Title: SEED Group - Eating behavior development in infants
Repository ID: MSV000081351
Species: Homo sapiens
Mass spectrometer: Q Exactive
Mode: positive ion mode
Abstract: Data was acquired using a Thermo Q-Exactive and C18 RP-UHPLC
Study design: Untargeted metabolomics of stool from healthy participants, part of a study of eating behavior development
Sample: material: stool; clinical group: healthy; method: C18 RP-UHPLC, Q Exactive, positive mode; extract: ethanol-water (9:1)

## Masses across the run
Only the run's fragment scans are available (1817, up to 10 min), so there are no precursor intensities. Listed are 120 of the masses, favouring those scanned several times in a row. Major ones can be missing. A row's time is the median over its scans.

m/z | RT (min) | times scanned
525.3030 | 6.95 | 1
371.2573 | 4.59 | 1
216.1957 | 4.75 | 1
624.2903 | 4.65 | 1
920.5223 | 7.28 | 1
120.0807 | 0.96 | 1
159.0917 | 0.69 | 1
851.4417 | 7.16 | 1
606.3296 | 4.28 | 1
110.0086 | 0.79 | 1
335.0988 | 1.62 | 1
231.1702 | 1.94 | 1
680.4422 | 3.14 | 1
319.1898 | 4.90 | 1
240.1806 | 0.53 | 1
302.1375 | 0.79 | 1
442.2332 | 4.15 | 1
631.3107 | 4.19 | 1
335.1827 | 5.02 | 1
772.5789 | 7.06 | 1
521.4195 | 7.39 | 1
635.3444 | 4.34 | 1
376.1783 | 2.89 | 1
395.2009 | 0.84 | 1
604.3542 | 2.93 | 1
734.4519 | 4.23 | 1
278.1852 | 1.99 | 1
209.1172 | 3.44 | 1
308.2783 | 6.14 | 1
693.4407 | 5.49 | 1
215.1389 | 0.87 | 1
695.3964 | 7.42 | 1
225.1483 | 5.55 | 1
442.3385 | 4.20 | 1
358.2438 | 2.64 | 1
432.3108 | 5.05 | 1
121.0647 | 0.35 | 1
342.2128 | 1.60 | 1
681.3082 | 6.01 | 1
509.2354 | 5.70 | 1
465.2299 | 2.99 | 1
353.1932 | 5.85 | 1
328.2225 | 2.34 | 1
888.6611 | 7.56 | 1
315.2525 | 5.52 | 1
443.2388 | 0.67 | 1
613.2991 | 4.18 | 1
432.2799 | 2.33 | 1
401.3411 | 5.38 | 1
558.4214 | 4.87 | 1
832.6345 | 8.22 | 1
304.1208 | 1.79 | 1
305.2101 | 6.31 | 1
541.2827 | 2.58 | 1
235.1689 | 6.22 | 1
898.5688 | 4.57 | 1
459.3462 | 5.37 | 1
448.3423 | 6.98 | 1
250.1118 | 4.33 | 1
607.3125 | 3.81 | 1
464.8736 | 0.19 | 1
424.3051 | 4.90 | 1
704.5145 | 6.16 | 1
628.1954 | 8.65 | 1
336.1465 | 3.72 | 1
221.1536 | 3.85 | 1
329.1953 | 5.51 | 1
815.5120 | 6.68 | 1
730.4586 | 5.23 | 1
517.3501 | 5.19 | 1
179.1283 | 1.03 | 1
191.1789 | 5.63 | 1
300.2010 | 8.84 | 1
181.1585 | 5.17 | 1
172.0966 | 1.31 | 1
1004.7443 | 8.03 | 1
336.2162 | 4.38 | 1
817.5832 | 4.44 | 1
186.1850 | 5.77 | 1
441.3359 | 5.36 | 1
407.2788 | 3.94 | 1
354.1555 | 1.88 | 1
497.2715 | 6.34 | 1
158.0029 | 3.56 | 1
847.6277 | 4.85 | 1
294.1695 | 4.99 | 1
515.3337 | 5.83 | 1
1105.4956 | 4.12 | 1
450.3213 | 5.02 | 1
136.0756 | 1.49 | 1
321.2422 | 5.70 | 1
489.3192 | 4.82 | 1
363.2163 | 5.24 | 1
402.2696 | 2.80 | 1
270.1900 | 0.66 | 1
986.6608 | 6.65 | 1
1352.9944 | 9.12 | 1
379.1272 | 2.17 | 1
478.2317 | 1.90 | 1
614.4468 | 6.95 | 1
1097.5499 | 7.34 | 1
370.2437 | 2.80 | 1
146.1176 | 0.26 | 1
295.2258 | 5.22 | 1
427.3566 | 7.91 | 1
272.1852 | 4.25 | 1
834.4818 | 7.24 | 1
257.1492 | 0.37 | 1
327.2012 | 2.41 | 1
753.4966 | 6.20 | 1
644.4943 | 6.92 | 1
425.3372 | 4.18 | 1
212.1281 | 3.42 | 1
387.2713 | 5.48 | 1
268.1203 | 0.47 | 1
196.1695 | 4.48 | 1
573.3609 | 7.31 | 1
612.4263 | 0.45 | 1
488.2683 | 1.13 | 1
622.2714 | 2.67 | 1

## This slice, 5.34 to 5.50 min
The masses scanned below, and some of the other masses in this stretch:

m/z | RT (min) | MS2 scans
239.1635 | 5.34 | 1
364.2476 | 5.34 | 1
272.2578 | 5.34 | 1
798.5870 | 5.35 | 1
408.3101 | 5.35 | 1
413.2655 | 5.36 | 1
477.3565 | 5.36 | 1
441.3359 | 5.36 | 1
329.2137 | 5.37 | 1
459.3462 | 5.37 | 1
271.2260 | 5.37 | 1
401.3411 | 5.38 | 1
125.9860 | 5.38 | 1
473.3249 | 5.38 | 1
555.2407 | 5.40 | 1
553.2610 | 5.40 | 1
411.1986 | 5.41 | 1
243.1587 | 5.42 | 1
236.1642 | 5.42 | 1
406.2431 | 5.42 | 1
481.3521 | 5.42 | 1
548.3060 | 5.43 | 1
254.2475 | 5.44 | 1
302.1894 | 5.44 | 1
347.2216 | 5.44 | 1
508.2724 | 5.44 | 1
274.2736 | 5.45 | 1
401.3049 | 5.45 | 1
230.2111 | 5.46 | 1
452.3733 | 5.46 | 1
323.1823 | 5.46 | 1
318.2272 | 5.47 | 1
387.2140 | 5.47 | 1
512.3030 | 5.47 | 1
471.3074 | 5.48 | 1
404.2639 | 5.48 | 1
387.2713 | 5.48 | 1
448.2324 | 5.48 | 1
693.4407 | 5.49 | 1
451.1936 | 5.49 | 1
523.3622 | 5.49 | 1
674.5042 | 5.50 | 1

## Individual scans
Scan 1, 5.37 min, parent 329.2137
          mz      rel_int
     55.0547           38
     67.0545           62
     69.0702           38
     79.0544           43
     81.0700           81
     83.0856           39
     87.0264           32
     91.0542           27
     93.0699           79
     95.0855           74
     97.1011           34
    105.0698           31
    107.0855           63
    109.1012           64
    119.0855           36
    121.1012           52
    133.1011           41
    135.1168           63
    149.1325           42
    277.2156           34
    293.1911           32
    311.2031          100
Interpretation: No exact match. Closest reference: FA 18:2;O3 ([M+H-H2O]+ 311.2217), shifted by +17.9906 (+F -H). Ion formula C18H30FO4+. Treat the relationship as a lead only.
Annotated peaks: 311.2031 = C18H28FO3+ (H2O lost); 293.1911 = C18H26FO2+ (2 H2O lost); 149.1325 = C11H17+; 135.1168 = C10H15+; 133.1011 = C10H13+; 119.0855 = C9H11+; 109.1012 = C8H13+; 107.0855 = C8H11+; 105.0698 = C8H9+; 97.1011 = C7H13+; 95.0855 = C7H11+; 93.0699 = C7H9+; 91.0542 = C7H7+; 83.0856 = C6H11+; 81.0700 = C6H9+; 69.0702 = C5H9+; 67.0545 = C5H7+; 55.0547 = C4H7+

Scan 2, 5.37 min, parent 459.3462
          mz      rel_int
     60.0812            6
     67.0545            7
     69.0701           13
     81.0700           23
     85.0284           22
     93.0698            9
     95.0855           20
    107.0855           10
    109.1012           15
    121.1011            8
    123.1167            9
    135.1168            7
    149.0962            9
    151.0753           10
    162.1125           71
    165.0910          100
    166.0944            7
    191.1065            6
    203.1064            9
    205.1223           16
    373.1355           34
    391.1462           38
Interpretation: Likely formula C29H46O4 ([M+H]+, ion C29H47O4+). Class: Prenol lipids.
Annotated peaks: 205.1223 = C13H17O2+; 203.1064 = C13H15O2+; 191.1065 = C12H15O2+; 165.0910 = C10H13O2+; 151.0753 = C9H11O2+; 149.0962 = C10H13O+; 135.1168 = C10H15+; 123.1167 = C9H15+; 109.1012 = C8H13+; 107.0855 = C8H11+; 95.0855 = C7H11+; 93.0698 = C7H9+; 85.0284 = C4H5O2+; 81.0700 = C6H9+; 69.0701 = C5H9+; 67.0545 = C5H7+

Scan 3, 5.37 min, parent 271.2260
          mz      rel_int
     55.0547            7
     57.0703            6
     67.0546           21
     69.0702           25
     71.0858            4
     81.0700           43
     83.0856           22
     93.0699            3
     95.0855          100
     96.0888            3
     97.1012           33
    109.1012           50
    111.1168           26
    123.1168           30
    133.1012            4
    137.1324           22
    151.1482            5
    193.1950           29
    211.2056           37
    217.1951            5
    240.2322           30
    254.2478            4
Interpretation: Composition C16H31O3+; not identified further.
Annotated peaks: 217.1951 = C16H25+ (3 H2O lost); 211.2056 = C14H27O+ (C2H4O2 lost); 193.1950 = C14H25+ (C2H6O3 lost); 151.1482 = C11H19+; 137.1324 = C10H17+; 133.1012 = C10H13+; 123.1168 = C9H15+; 111.1168 = C8H15+; 109.1012 = C8H13+; 97.1012 = C7H13+; 95.0855 = C7H11+; 83.0856 = C6H11+; 81.0700 = C6H9+; 69.0702 = C5H9+; 67.0546 = C5H7+; 57.0703 = C4H9+; 55.0547 = C4H7+

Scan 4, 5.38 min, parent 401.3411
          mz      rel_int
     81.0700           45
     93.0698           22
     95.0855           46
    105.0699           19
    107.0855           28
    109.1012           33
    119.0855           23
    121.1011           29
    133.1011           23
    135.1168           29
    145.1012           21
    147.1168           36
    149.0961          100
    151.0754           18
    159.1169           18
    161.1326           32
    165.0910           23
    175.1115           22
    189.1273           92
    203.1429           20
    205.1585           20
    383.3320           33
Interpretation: Composition C27H45O2+; not identified further.
Annotated peaks: 383.3320 = C27H43O+ (H2O lost); 205.1585 = C14H21O+; 203.1429 = C14H19O+; 189.1273 = C13H17O+; 175.1115 = C12H15O+; 165.0910 = C10H13O2+; 161.1326 = C12H17+; 159.1169 = C12H15+; 151.0754 = C9H11O2+; 149.0961 = C10H13O+; 147.1168 = C11H15+; 145.1012 = C11H13+; 135.1168 = C10H15+; 133.1011 = C10H13+; 119.0855 = C9H11+; 109.1012 = C8H13+; 107.0855 = C8H11+; 105.0699 = C8H9+; 95.0855 = C7H11+; 93.0698 = C7H9+; 81.0700 = C6H9+

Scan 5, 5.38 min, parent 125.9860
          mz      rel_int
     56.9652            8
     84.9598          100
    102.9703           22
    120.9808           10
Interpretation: Probably not a sample metabolite as such: calcium adduct ion, CaC3H4NO2+.

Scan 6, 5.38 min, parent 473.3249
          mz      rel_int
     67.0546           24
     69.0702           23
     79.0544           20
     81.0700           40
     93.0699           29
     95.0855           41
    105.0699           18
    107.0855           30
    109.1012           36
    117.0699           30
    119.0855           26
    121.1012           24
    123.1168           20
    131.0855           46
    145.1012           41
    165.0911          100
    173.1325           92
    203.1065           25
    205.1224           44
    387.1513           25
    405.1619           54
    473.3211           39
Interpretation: Composition C29H45O5+; not identified further.
Chance of each structure for C29H44O5 [M+H]+: COc1cc(C)c(OC)c(CC=C(C)CC(O)C=C(C)CCCC(C)C(=O)CC2OC2(C)C)c1: 5%; COc1cc(C)c(OC)c(CC=C(C)CC(=O)C=C(C)CCCC(C)C(=O)CCC(C)(C)O)c1: 4%; COc1cc(C)c(OC)c(CC=C(C)CC(O)C=C(C)CCC=C(C)C2CC(O)C(C)(C)O2)c1: 4%; COc1cc(C)c(OC)c(CC=C(C)CC(=O)CC2(C)CCCC2(C)C(=O)CCC(C)(C)O)c1: 3%; COc1cc(C)c(OC)c(CC=C(C)CC(=O)C=C(C)CCC=C(C)CCC(O)C(C)(C)O)c1: 3%; none of these: 81%
Annotated peaks: 473.3211 = C29H45O5+ precursor; 205.1224 = C13H17O2+; 203.1065 = C13H15O2+; 173.1325 = C13H17+; 165.0911 = C10H13O2+; 145.1012 = C11H13+; 131.0855 = C10H11+; 123.1168 = C9H15+; 119.0855 = C9H11+; 117.0699 = C9H9+; 109.1012 = C8H13+; 107.0855 = C8H11+; 105.0699 = C8H9+; 95.0855 = C7H11+; 93.0699 = C7H9+; 81.0700 = C6H9+; 79.0544 = C6H7+; 69.0702 = C5H9+; 67.0546 = C5H7+

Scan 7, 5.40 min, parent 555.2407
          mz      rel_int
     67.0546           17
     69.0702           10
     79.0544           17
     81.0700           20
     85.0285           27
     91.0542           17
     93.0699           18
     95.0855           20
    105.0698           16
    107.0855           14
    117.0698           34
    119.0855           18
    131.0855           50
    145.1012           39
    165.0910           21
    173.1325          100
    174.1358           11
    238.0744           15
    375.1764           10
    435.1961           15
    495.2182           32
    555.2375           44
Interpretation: Tentative composition C22H44NaO12S+. This ion alone may not settle the call.
Annotated peaks: 173.1325 = C13H17+; 165.0910 = C10H13O2+; 145.1012 = C11H13+; 131.0855 = C10H11+; 119.0855 = C9H11+; 117.0698 = C9H9+; 107.0855 = C8H11+; 105.0698 = C8H9+; 95.0855 = C7H11+; 93.0699 = C7H9+; 91.0542 = C7H7+; 85.0285 = C4H5O2+; 81.0700 = C6H9+; 79.0544 = C6H7+; 69.0702 = C5H9+; 67.0546 = C5H7+

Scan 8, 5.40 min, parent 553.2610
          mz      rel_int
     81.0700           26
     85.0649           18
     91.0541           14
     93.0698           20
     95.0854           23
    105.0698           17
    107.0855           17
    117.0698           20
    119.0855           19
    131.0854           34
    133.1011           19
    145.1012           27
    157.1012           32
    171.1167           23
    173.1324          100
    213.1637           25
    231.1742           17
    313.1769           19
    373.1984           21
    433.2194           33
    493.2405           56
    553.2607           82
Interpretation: Likely formula C26H42O11 ([M+Na]+, ion C26H42NaO11+).
Annotated peaks: 553.2607 = C26H42NaO11+ precursor; 493.2405 = C24H38NaO9+ (C2H4O2 lost); 433.2194 = C22H34NaO7+; 373.1984 = C20H30NaO5+; 313.1769 = C18H26NaO3+; 231.1742 = C16H23O+; 213.1637 = C16H21+; 173.1324 = C13H17+; 171.1167 = C13H15+; 157.1012 = C12H13+; 145.1012 = C11H13+; 133.1011 = C10H13+; 131.0854 = C10H11+; 119.0855 = C9H11+; 117.0698 = C9H9+; 107.0855 = C8H11+; 105.0698 = C8H9+; 95.0854 = C7H11+; 93.0698 = C7H9+; 91.0541 = C7H7+; 85.0649 = C5H9O+; 81.0700 = C6H9+

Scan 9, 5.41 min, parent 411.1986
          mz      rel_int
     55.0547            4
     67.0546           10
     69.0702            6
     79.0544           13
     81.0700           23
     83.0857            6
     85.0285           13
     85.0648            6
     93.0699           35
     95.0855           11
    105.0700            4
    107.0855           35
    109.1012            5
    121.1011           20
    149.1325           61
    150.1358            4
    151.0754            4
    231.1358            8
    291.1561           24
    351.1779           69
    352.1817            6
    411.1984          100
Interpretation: Likely formula C19H32O8 ([M+Na]+, ion C19H32NaO8+). Class: Carboxylic acids and derivatives.
Annotated peaks: 411.1984 = C19H32NaO8+ precursor; 351.1779 = C17H28NaO6+ (C2H4O2 lost); 291.1561 = C15H24NaO4+; 231.1358 = C13H20NaO2+; 151.0754 = C9H11O2+; 149.1325 = C11H17+; 109.1012 = C8H13+; 107.0855 = C8H11+; 105.0700 = C8H9+; 95.0855 = C7H11+; 93.0699 = C7H9+; 85.0648 = C5H9O+; 85.0285 = C4H5O2+; 83.0857 = C6H11+; 81.0700 = C6H9+; 79.0544 = C6H7+; 69.0702 = C5H9+; 67.0546 = C5H7+; 55.0547 = C4H7+

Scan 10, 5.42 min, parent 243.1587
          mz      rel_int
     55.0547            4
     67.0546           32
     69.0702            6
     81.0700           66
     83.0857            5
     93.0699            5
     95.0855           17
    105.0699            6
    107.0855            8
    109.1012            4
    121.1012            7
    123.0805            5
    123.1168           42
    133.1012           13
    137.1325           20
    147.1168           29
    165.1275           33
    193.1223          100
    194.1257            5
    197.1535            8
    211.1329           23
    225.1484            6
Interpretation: Likely formula C13H22O4 ([M+H]+, ion C13H23O4+).
Annotated peaks: 225.1484 = C13H21O3+ (H2O lost); 211.1329 = C12H19O3+ (CH4O lost); 197.1535 = C12H21O2+ (CH2O2 lost); 193.1223 = C12H17O2+; 165.1275 = C11H17O+ (C2H6O3 lost); 147.1168 = C11H15+; 137.1325 = C10H17+; 133.1012 = C10H13+; 123.1168 = C9H15+; 123.0805 = C8H11O+; 109.1012 = C8H13+; 107.0855 = C8H11+; 105.0699 = C8H9+; 95.0855 = C7H11+; 93.0699 = C7H9+; 83.0857 = C6H11+; 81.0700 = C6H9+; 69.0702 = C5H9+; 67.0546 = C5H7+; 55.0547 = C4H7+

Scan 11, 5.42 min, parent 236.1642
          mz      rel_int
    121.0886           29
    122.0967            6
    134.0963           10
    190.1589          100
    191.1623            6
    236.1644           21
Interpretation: Likely formula C14H21NO2 ([M+H]+, ion C14H22NO2+). Class: Carboxylic acids and derivatives.
Chance of each structure for C14H21NO2 [M+H]+: 2-(2,6-dimethylanilino)-4-methylpentanoic acid, Cc1cccc(C)c1NC(CC(C)C)C(=O)O: 11%; 2-(3,5-dimethylanilino)-4-methylpentanoic acid, Cc1cc(C)cc(NC(CC(C)C)C(=O)O)c1: 6%; none of these: 83%
Annotated peaks: 236.1644 = C14H22NO2+ precursor; 190.1589 = C13H20N+ (CH2O2 lost); 134.0963 = C9H12N+; 122.0967 = C8H12N+

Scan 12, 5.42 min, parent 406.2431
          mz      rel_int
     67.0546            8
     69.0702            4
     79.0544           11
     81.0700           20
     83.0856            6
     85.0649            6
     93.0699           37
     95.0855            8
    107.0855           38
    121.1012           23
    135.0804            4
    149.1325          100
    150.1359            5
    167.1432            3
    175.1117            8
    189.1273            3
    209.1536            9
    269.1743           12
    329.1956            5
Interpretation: Appears at about the same time as scan 9, and together they fit one molecule, C19H32O8, as [M+Na]+ there and [M+NH4]+ here. So this ion is probably C19H36NO8+.
Annotated peaks: 329.1956 = C17H29O6+ (C2H7NO2 lost); 269.1743 = C15H25O4+; 209.1536 = C13H21O2+; 175.1117 = C12H15O+; 149.1325 = C11H17+; 135.0804 = C9H11O+; 107.0855 = C8H11+; 95.0855 = C7H11+; 93.0699 = C7H9+; 85.0649 = C5H9O+; 83.0856 = C6H11+; 81.0700 = C6H9+; 79.0544 = C6H7+; 69.0702 = C5H9+; 67.0546 = C5H7+

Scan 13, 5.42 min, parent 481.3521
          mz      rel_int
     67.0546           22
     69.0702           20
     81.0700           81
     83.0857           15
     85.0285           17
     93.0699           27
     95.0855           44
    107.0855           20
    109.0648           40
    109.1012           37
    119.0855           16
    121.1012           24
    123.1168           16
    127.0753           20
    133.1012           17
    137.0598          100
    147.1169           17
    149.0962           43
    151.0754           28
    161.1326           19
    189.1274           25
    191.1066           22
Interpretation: Tentative composition C28H49O6+. This ion alone may not settle the call.
Annotated peaks: 191.1066 = C12H15O2+; 189.1274 = C13H17O+; 161.1326 = C12H17+; 151.0754 = C9H11O2+; 149.0962 = C10H13O+; 147.1169 = C11H15+; 137.0598 = C8H9O2+; 133.1012 = C10H13+; 127.0753 = C7H11O2+; 123.1168 = C9H15+; 119.0855 = C9H11+; 109.1012 = C8H13+; 109.0648 = C7H9O+; 107.0855 = C8H11+; 95.0855 = C7H11+; 93.0699 = C7H9+; 85.0285 = C4H5O2+; 83.0857 = C6H11+; 81.0700 = C6H9+; 69.0702 = C5H9+; 67.0546 = C5H7+

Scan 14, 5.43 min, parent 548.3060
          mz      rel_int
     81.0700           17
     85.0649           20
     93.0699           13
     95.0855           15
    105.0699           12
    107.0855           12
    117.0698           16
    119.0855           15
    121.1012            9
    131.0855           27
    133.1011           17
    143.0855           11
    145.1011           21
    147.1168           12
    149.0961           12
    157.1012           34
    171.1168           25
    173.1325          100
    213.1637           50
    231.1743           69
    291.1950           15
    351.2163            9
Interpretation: Comes out with scan 8, and the two masses fit one molecule, C26H42O11, as [M+Na]+ there and [M+NH4]+ here. That would make the ion C26H46NO11+.
Annotated peaks: 351.2163 = C20H31O5+; 291.1950 = C18H27O3+; 231.1743 = C16H23O+; 213.1637 = C16H21+; 173.1325 = C13H17+; 171.1168 = C13H15+; 157.1012 = C12H13+; 149.0961 = C10H13O+; 147.1168 = C11H15+; 145.1011 = C11H13+; 143.0855 = C11H11+; 133.1011 = C10H13+; 131.0855 = C10H11+; 119.0855 = C9H11+; 117.0698 = C9H9+; 107.0855 = C8H11+; 105.0699 = C8H9+; 95.0855 = C7H11+; 93.0699 = C7H9+; 85.0649 = C5H9O+; 81.0700 = C6H9+

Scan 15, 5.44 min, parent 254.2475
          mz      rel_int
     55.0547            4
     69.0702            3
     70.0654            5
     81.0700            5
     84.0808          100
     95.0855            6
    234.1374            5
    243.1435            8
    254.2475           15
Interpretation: Likely formula C16H31NO ([M+H]+, ion C16H32NO+).
Annotated peaks: 254.2475 = C16H32NO+ precursor; 95.0855 = C7H11+; 84.0808 = C5H10N+; 81.0700 = C6H9+; 70.0654 = C4H8N+

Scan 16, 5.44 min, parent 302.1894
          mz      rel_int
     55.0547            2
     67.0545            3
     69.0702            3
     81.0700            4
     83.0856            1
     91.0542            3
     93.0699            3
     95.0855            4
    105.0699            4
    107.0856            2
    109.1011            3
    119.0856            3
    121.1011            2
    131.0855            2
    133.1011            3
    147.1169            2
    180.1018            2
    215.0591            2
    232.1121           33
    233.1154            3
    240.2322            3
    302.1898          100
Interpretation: Ranked ion formulas (unconfirmed): C22H24N+, score 0.51. Assuming C22H24N+: assigned product ions: 232.1121 C17H14N+, 147.1169 C11H15+, 133.1011 C10H13+, 131.0855 C10H11+, 119.0856 C9H11+, 109.1011 C8H13+, 107.0856 C8H11+, 105.0699 C8H9+, 95.0855 C7H11+, 93.0699 C7H9+, 91.0542 C7H7+, 83.0856 C6H11+, 81.0700 C6H9+, 69.0702 C5H9+, 67.0545 C5H7+, 55.0547 C4H7+. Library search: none.

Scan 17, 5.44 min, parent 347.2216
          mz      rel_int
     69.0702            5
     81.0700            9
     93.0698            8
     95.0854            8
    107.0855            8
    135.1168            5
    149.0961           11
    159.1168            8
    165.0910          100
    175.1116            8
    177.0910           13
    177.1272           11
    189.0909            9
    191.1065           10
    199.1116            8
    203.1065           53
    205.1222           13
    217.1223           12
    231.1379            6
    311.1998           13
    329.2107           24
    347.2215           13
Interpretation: Likely formula C21H30O4 ([M+H]+, ion C21H31O4+).
Chance of each structure for C21H30O4 [M+H]+: Cc1c(C)c2c(c(C)c1O)C=CC(C)(CCCC(C)CCC(=O)O)O2 (in silico): 13%; none of these: 87%
Annotated peaks: 347.2215 = C21H31O4+ precursor; 329.2107 = C21H29O3+ (H2O lost); 311.1998 = C21H27O2+ (2 H2O lost); 231.1379 = C15H19O2+; 217.1223 = C14H17O2+; 205.1222 = C13H17O2+; 203.1065 = C13H15O2+; 199.1116 = C14H15O+; 191.1065 = C12H15O2+; 189.0909 = C12H13O2+; 177.1272 = C12H17O+; 177.0910 = C11H13O2+; 175.1116 = C12H15O+; 165.0910 = C10H13O2+; 159.1168 = C12H15+; 149.0961 = C10H13O+; 135.1168 = C10H15+; 107.0855 = C8H11+; 95.0854 = C7H11+; 93.0698 = C7H9+; 81.0700 = C6H9+; 69.0702 = C5H9+

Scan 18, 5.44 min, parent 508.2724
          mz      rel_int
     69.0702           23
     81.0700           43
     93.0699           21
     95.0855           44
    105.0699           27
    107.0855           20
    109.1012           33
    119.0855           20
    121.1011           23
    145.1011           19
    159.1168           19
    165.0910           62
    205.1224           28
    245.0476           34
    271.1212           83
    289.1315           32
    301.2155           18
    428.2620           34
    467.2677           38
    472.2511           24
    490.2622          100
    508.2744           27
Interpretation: Formula only (level 4): ion C27H42NO6S+; adduct uncertain.
Annotated peaks: 508.2744 = C27H42NO6S+ precursor; 490.2622 = C27H40NO5S+ (H2O lost); 472.2511 = C27H38NO4S+ (2 H2O lost); 467.2677 = C25H41NO5S+•; 428.2620 = C26H38NO2S+ (CH4O4 lost); 301.2155 = C20H29O2+; 289.1315 = C16H19NO4+•; 271.1212 = C10H23O6S+; 245.0476 = C10H13O5S+; 205.1224 = C13H17O2+; 165.0910 = C10H13O2+; 159.1168 = C12H15+; 145.1011 = C11H13+; 119.0855 = C9H11+; 109.1012 = C8H13+; 107.0855 = C8H11+; 105.0699 = C8H9+; 95.0855 = C7H11+; 93.0699 = C7H9+; 81.0700 = C6H9+; 69.0702 = C5H9+

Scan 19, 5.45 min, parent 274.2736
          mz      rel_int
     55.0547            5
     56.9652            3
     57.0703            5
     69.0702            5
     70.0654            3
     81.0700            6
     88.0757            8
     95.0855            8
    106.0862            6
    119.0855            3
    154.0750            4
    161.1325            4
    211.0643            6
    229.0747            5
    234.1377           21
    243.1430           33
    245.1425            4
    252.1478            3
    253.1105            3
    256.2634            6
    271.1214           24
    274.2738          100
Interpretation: Composition C16H36NO2+; not identified further.

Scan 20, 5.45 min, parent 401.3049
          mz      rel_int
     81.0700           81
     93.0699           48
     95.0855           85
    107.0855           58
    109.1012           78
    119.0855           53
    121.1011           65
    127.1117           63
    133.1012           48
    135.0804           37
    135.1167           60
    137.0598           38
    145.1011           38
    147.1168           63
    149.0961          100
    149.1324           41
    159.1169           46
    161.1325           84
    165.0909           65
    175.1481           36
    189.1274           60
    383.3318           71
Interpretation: Tentative composition C26H41O3+.
Annotated peaks: 189.1274 = C13H17O+; 175.1481 = C13H19+; 165.0909 = C10H13O2+; 161.1325 = C12H17+; 159.1169 = C12H15+; 149.1324 = C11H17+; 149.0961 = C10H13O+; 147.1168 = C11H15+; 145.1011 = C11H13+; 137.0598 = C8H9O2+; 135.1167 = C10H15+; 135.0804 = C9H11O+; 133.1012 = C10H13+; 127.1117 = C8H15O+; 119.0855 = C9H11+; 109.1012 = C8H13+; 107.0855 = C8H11+; 95.0855 = C7H11+; 93.0699 = C7H9+; 81.0700 = C6H9+

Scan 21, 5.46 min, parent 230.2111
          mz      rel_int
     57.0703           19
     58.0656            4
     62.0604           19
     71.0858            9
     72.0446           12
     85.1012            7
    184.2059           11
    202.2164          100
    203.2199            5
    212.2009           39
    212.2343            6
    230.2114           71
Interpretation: Likely formula C13H27NO2 ([M+H]+, ion C13H28NO2+).
Annotated peaks: 230.2114 = C13H28NO2+ precursor; 212.2009 = C13H26NO+ (H2O lost); 202.2164 = C12H28NO+ (CO lost); 184.2059 = C12H26N+ (CH2O2 lost); 85.1012 = C6H13+; 72.0446 = C3H6NO+; 71.0858 = C5H11+; 62.0604 = C2H8NO+; 58.0656 = C3H8N+; 57.0703 = C4H9+

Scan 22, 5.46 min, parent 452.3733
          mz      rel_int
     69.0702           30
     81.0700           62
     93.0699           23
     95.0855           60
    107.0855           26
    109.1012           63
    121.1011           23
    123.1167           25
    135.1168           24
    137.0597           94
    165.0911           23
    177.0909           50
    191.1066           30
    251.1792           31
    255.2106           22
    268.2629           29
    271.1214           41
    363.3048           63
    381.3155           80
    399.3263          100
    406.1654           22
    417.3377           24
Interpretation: Tentative composition C27H50NO4+. A better scan would help confirm this.
Annotated peaks: 417.3377 = C27H45O3+ (H2O + NH3 lost); 399.3263 = C27H43O2+ (2 H2O + NH3 lost); 381.3155 = C27H41O+; 363.3048 = C27H39+; 268.2629 = C17H34NO+; 191.1066 = C12H15O2+; 177.0909 = C11H13O2+; 165.0911 = C10H13O2+; 137.0597 = C8H9O2+; 135.1168 = C10H15+; 123.1167 = C9H15+; 109.1012 = C8H13+; 107.0855 = C8H11+; 95.0855 = C7H11+; 93.0699 = C7H9+; 81.0700 = C6H9+; 69.0702 = C5H9+

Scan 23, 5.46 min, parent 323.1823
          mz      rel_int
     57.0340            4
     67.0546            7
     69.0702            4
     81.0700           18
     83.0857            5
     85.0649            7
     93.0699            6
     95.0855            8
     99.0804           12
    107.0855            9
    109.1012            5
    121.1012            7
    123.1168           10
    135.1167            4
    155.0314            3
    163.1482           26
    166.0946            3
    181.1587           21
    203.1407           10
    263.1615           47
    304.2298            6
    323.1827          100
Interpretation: Likely formula C16H28O5 ([M+Na]+, ion C16H28NaO5+).
Annotated peaks: 323.1827 = C16H28NaO5+ precursor; 263.1615 = C14H24NaO3+ (C2H4O2 lost); 203.1407 = C12H20NaO+; 181.1587 = C12H21O+; 163.1482 = C12H19+; 155.0314 = C5H8NaO4+; 135.1167 = C10H15+; 123.1168 = C9H15+; 109.1012 = C8H13+; 107.0855 = C8H11+; 99.0804 = C6H11O+; 95.0855 = C7H11+; 93.0699 = C7H9+; 85.0649 = C5H9O+; 83.0857 = C6H11+; 81.0700 = C6H9+; 69.0702 = C5H9+; 67.0546 = C5H7+; 57.0340 = C3H5O+

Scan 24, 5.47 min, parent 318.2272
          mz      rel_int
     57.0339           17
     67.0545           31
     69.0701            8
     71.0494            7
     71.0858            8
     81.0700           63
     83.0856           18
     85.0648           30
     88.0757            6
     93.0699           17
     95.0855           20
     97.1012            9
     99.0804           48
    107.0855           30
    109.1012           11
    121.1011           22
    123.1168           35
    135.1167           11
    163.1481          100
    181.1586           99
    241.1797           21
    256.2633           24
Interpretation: Comes out with scan 23, and together they fit one molecule, C16H28O5, as [M+Na]+ there and [M+NH4]+ here. The ion is then C16H32NO5+.
Annotated peaks: 241.1797 = C14H25O3+ (C2H7NO2 lost); 181.1586 = C12H21O+; 163.1481 = C12H19+; 135.1167 = C10H15+; 123.1168 = C9H15+; 109.1012 = C8H13+; 107.0855 = C8H11+; 99.0804 = C6H11O+; 97.1012 = C7H13+; 95.0855 = C7H11+; 93.0699 = C7H9+; 85.0648 = C5H9O+; 83.0856 = C6H11+; 81.0700 = C6H9+; 71.0858 = C5H11+; 71.0494 = C4H7O+; 69.0701 = C5H9+; 67.0545 = C5H7+; 57.0339 = C3H5O+

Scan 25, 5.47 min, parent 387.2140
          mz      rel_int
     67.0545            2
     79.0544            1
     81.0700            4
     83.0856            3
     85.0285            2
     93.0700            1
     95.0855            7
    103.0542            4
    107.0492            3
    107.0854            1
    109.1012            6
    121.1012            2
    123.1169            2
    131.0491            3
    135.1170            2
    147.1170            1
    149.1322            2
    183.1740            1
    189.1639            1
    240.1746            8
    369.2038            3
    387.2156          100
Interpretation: Tentative composition C21H32NaO5+.
Annotated peaks: 387.2156 = C21H32NaO5+ precursor; 369.2038 = C21H30NaO4+ (H2O lost); 189.1639 = C14H21+; 183.1740 = C12H23O+; 149.1322 = C11H17+; 147.1170 = C11H15+; 135.1170 = C10H15+; 131.0491 = C9H7O+; 123.1169 = C9H15+; 109.1012 = C8H13+; 107.0854 = C8H11+; 107.0492 = C7H7O+; 103.0542 = C8H7+; 95.0855 = C7H11+; 93.0700 = C7H9+; 85.0285 = C4H5O2+; 83.0856 = C6H11+; 81.0700 = C6H9+; 79.0544 = C6H7+; 67.0545 = C5H7+

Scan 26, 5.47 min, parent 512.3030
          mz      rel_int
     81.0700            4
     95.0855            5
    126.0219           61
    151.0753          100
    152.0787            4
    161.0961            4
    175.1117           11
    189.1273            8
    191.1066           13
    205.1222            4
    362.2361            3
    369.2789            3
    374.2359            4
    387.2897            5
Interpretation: Likely formula C27H45NO6S ([M+H]+, ion C27H46NO6S+).
Chance of each structure for C27H45NO6S [M+H]+: Cc1c(O)cc2c(c1C)OC(C)(CCCC(C)CCCC(C)CCC(=O)NCCS(=O)(=O)O)CC2 (in silico): 17%; none of these: 83%
Annotated peaks: 387.2897 = C25H39O3+; 374.2359 = C19H36NO4S+; 191.1066 = C12H15O2+; 189.1273 = C13H17O+; 175.1117 = C12H15O+; 151.0753 = C9H11O2+; 126.0219 = C2H8NO3S+; 95.0855 = C7H11+; 81.0700 = C6H9+

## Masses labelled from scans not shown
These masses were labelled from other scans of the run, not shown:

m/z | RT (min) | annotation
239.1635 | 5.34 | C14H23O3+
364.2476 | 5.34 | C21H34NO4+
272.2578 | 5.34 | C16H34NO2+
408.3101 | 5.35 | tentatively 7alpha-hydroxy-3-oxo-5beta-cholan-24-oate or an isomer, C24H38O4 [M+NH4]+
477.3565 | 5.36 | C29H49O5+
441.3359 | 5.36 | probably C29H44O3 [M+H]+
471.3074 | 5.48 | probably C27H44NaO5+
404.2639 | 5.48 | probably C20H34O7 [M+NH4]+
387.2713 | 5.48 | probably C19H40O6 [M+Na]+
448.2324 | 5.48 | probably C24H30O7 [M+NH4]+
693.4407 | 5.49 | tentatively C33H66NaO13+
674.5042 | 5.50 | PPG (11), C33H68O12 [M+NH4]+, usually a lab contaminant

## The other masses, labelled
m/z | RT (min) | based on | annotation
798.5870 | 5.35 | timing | probably [2M+NH4]+ of the molecule that gives 408.3101 (tentatively 7alpha-hydroxy-3-oxo-5beta-cholan-24-oate or an isomer)
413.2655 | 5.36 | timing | probably [M+Na]+ of the molecule that gives 408.3101 (tentatively 7alpha-hydroxy-3-oxo-5beta-cholan-24-oate or an isomer)
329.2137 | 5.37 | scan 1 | C18H30FO4+
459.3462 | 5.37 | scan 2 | probably C29H46O4 [M+H]+
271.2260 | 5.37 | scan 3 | C16H31O3+
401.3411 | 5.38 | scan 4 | C27H45O2+
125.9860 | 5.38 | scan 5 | probably a calcium adduct ion
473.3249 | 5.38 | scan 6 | C29H45O5+
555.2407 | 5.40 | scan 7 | tentatively C22H44NaO12S+
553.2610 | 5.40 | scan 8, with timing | probably [M+Na]+ of the molecule that gives 548.3060 (C26H42O11)
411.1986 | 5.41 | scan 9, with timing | probably [M+Na]+ of the molecule that gives 406.2431 (C19H32O8)
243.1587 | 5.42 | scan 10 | probably C13H22O4 [M+H]+
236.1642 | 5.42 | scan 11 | probably C14H21NO2 [M+H]+
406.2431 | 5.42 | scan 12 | probably C19H32O8 [M+NH4]+
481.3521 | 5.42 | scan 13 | tentatively C28H49O6+
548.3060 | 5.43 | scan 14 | probably C26H42O11 [M+NH4]+
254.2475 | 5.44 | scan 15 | probably C16H31NO [M+H]+
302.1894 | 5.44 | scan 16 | not assigned
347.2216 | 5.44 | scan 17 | probably C21H30O4 [M+H]+
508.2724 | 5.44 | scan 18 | C27H42NO6S+
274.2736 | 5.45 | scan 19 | probably C16H36NO2+
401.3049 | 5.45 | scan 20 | tentatively C26H41O3+
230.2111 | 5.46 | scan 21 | probably C13H27NO2 [M+H]+
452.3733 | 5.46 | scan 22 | tentatively C27H50NO4+
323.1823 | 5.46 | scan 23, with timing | probably [M+Na]+ of the molecule that gives 318.2272 (C16H28O5)
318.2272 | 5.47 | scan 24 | probably C16H28O5 [M+NH4]+
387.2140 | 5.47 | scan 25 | tentatively C21H32NaO5+
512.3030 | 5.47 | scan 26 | probably C27H45NO6S [M+H]+
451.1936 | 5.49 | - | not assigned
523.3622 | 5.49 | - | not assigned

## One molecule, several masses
- At 5.35 min, 3 masses probably come from one molecule, tentatively 7alpha-hydroxy-3-oxo-5beta-cholan-24-oate or an isomer (C24H38O4): 408.3101 [M+NH4]+, 413.2655 [M+Na]+ and 798.5870 [2M+NH4]+.
- At 5.42 min, 2 masses probably come from one molecule, C19H32O8: 406.2431 [M+NH4]+ and 411.1986 [M+Na]+.
- At 5.43 min, 2 masses probably come from one molecule, C26H42O11: 548.3060 [M+NH4]+ and 553.2610 [M+Na]+.
- At 5.47 min, 2 masses probably come from one molecule, C16H28O5: 318.2272 [M+NH4]+ and 323.1823 [M+Na]+.